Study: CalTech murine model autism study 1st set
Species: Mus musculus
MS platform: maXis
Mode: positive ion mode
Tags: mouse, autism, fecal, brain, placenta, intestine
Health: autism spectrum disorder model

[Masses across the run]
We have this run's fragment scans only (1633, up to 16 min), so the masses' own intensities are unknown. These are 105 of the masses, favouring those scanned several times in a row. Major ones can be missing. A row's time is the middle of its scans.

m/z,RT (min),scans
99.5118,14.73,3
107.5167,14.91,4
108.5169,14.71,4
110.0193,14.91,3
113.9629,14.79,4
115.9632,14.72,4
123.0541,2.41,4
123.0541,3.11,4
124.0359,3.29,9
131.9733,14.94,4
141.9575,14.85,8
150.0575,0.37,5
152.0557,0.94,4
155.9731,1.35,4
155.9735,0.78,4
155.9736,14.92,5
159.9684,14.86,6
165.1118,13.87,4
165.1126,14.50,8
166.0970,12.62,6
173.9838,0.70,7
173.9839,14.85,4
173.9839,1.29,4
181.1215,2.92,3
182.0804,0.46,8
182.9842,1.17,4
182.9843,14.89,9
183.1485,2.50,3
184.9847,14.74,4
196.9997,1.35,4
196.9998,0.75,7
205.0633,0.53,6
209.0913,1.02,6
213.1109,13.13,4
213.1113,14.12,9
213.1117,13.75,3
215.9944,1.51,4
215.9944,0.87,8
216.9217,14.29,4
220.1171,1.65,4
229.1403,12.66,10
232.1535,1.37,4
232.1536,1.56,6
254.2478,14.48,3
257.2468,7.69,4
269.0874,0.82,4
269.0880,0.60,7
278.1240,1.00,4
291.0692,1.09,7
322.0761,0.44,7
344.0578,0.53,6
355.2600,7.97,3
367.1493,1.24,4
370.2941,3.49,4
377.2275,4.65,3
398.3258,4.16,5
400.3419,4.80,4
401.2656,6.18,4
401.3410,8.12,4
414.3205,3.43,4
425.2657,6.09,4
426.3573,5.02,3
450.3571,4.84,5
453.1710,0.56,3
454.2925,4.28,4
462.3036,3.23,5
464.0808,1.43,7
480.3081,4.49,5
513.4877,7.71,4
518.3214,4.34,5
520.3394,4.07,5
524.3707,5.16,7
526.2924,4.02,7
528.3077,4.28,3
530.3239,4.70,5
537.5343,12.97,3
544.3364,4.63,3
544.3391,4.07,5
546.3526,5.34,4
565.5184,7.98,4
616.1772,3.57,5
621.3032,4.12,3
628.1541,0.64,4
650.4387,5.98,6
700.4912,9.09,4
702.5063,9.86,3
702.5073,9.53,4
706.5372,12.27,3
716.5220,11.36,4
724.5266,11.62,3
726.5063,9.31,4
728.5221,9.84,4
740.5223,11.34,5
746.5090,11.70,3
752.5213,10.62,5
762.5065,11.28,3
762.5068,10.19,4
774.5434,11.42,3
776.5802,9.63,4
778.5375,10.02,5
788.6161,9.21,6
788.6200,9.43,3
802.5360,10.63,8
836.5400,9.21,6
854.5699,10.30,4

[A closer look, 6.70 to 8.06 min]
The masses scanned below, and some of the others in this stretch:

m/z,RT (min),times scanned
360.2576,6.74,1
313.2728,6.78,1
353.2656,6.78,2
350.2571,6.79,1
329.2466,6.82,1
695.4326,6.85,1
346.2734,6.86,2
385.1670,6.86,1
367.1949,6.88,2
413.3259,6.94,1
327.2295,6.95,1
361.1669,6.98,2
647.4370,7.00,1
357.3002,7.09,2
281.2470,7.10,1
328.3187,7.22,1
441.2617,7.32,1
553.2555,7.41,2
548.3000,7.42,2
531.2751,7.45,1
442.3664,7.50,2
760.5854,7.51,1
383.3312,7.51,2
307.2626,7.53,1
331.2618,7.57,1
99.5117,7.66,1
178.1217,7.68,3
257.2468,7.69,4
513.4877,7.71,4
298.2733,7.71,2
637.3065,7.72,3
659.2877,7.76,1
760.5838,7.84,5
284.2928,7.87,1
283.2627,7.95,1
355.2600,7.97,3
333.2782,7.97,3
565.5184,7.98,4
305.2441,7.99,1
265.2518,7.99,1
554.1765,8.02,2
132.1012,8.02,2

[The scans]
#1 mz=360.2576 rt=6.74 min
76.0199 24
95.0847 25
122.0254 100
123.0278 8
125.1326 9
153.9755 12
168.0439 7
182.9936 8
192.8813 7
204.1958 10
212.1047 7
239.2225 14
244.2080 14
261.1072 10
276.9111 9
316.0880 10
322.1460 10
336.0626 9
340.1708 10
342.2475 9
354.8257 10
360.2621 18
Ion formula probably C19H38NO3S+. Confidence 0.58.
Ranked candidates for C19H37NO3S [M+H]+:
- N-palmitoyl-cysteine, CCCCCCCCCCCCCCCC(=O)NC(CS)C(=O)O 39%
- other 61%
Assigned peaks:
- 244.2080 C14H30NS+
- 204.1958 C11H26NO2+
- 125.1326 C9H17+
- 122.0254 C3H8NO2S+
- 95.0847 C7H11+

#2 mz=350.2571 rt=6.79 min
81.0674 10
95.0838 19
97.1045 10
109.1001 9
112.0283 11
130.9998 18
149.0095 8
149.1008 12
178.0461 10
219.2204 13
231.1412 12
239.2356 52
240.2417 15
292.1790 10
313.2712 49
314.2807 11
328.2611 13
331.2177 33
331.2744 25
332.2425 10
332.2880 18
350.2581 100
Neutral losses: HCl to 314.2807. By mass alone: 109.1001 C8H13+.

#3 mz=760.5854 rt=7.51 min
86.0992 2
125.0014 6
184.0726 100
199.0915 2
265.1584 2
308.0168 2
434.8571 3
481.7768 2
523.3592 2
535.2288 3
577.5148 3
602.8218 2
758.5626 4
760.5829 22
Level 3: PC 34:1 | C42H82NO8P | [M+H]+.
Assigned peaks:
- 760.5829 precursor
- 184.0726 C5H15NO4P+

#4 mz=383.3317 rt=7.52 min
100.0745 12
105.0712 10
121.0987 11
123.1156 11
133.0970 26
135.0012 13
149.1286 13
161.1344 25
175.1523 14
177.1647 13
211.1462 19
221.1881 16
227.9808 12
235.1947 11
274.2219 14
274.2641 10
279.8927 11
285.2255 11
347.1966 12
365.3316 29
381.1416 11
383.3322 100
By mass alone: 123.1156 C9H15+.

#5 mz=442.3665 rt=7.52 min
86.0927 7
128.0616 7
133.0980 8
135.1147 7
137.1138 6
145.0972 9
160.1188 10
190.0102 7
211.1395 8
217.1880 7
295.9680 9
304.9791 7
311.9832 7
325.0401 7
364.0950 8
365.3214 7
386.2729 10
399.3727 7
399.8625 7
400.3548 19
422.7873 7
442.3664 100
Ion formula probably C29H48NO2+.

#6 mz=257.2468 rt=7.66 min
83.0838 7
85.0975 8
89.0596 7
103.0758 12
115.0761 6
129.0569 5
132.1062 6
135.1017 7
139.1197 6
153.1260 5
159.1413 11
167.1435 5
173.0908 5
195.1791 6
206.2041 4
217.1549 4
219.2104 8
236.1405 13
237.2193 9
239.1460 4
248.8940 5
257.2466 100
Ion formula probably C16H33O2+. May be an in-source fragment.

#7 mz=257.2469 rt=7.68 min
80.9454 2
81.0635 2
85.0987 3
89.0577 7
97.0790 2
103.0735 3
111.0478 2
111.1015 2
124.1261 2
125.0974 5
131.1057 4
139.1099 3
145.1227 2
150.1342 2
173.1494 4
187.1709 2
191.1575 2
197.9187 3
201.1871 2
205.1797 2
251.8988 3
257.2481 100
Composition C16H33O2+; not identified further. May be an in-source fragment.

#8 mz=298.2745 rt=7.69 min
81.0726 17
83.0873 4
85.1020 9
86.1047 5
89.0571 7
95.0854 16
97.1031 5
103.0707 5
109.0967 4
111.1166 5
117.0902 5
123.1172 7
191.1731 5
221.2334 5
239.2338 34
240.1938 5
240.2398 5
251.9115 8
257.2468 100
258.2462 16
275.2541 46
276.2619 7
Ion formula probably C18H36NO2+. A better scan would help confirm this. Confidence 0.89.
Assigned peaks:
- 257.2468 C16H33O2+ (C2H3N lost)
- 240.1938 C14H26NO2+ (C4H10 lost)
- 123.1172 C9H15+
- 117.0902 C6H13O2+
- 111.1166 C8H15+
- 95.0854 C7H11+

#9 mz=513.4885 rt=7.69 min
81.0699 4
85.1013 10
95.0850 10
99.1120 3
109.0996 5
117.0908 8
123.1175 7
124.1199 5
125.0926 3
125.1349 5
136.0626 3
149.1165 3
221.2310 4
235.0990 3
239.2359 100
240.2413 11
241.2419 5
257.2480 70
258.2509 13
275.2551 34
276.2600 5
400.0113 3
Ion formula probably C32H65O4+. A better scan would help confirm this. Confidence 0.87.
Assigned peaks:
- 275.2551 C16H35O3+
- 239.2359 C16H31O+
- 117.0908 C6H13O2+
- 109.0996 C8H13+
- 95.0850 C7H11+
- 85.1013 C6H13+
- 81.0699 C6H9+

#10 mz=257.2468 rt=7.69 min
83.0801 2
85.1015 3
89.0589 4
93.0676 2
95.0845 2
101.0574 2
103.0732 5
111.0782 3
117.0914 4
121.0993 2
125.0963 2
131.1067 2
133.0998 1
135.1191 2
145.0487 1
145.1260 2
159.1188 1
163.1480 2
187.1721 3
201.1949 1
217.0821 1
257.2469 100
Composition C16H33O2+; not identified further. May be an in-source fragment.

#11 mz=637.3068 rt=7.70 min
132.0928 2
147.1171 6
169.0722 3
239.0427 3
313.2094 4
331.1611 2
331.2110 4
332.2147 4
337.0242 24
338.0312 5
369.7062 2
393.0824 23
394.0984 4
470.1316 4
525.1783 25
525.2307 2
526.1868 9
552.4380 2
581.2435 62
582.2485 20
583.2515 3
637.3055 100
Neutral losses: C4H8 to 581.2435. By mass alone: 147.1171 C11H15+.

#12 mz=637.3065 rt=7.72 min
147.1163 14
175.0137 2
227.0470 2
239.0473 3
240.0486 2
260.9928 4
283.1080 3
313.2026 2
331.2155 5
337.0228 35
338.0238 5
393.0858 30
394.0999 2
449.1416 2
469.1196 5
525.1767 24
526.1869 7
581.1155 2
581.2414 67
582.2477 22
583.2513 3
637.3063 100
Neutral losses: C4H8 to 581.2414. By mass alone: 147.1163 C11H15+.

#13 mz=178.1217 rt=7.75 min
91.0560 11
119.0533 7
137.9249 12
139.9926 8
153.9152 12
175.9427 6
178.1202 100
Ion formula probably C11H16NO+.

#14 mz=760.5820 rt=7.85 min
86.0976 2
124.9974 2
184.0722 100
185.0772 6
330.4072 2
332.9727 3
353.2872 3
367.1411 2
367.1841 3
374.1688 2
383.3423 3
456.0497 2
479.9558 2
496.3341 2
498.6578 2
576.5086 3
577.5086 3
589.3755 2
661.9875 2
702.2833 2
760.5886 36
Fragments are those of a phosphatidylcholine. Mass fits PC 34:1, C42H82NO8P, as [M+H]+.
Assigned peaks:
- 760.5886 precursor
- 184.0722 C5H15NO4P+

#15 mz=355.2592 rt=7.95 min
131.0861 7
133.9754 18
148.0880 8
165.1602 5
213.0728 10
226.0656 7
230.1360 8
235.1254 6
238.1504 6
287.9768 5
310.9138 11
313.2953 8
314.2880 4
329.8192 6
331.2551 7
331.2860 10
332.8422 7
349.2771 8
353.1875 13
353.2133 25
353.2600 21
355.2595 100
Composition C22H36NaO2+; not identified further. This ion alone may not settle the call.

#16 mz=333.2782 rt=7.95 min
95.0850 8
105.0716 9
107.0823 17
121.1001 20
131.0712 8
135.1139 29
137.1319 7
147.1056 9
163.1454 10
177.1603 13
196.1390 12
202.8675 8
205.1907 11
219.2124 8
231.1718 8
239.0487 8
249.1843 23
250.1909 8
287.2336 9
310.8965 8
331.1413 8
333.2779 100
Composition C22H37O2+; not identified further.

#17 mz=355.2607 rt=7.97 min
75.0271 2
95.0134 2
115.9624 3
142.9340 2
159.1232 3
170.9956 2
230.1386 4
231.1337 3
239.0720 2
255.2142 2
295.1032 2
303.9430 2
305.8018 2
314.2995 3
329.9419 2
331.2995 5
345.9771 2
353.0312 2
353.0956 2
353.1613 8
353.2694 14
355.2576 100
Composition C22H36NaO2+; not identified further. This ion alone may not settle the call.

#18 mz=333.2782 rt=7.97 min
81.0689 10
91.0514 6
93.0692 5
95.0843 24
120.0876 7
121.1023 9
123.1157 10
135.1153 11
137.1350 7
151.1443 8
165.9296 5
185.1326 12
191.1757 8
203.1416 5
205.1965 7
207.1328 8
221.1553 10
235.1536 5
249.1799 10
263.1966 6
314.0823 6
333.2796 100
Composition C22H37O2+; not identified further.

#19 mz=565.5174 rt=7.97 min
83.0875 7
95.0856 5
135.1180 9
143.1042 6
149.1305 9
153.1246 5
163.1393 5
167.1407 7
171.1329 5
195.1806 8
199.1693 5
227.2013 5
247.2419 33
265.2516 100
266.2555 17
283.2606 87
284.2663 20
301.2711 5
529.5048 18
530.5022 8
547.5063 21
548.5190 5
Composition C36H69O4+; not identified further. Confidence 1.00.
Assigned peaks:
- 547.5063 C36H67O3+ (H2O lost)
- 301.2711 C18H37O3+
- 283.2606 C18H35O2+
- 265.2516 C18H33O+
- 247.2419 C18H31+
- 199.1693 C12H23O2+
- 95.0856 C7H11+

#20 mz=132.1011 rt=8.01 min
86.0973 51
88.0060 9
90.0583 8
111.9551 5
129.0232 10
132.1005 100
Composition C6H14NO2+; not identified further. A better scan would help confirm this.

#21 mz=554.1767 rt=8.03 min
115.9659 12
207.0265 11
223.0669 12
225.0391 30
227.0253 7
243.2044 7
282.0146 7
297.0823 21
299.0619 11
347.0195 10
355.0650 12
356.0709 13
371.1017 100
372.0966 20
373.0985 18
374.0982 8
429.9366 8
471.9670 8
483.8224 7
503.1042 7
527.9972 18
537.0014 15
Reads as siloxane background ion. A better scan would help confirm this. Confidence 0.93.

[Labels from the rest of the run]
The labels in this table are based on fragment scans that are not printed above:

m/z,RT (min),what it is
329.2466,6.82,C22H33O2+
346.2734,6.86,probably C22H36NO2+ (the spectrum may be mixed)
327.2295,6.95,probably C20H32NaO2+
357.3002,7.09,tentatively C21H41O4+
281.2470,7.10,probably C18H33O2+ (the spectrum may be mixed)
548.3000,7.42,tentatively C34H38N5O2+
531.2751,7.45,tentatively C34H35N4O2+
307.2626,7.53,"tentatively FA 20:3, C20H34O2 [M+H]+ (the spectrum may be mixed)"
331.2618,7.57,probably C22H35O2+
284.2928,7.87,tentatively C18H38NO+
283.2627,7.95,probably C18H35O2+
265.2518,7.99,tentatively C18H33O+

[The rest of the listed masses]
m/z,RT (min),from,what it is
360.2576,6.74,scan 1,tentatively C19H38NO3S+
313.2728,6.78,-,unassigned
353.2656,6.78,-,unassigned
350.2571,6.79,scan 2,unassigned
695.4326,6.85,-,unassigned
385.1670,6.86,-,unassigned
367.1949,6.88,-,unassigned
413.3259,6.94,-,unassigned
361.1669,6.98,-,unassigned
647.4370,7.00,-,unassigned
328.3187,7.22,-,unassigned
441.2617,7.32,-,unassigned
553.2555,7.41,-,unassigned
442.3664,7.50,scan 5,tentatively C29H48NO2+
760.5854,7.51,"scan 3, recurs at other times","PC 34:1, C42H82NO8P [M+H]+ (perhaps background, or a peak's tail)"
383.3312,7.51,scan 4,unassigned
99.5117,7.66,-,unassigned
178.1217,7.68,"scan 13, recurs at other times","tentatively C11H16NO+ (perhaps background, or a peak's tail)"
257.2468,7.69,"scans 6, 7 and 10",tentatively C16H33O2+
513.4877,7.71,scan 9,tentatively C32H65O4+
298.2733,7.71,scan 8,tentatively C18H36NO2+
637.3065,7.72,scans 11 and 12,unassigned
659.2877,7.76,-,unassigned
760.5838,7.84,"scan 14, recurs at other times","PC 34:1, C42H82NO8P [M+H]+ (perhaps background, or a peak's tail)"
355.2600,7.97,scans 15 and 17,probably C22H36NaO2+
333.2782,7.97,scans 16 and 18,probably C22H37O2+
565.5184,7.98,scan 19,C36H69O4+
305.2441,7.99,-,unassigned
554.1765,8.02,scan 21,probably a siloxane background ion
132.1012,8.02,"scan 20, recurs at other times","probably C6H14NO2+ (perhaps background, or a peak's tail)"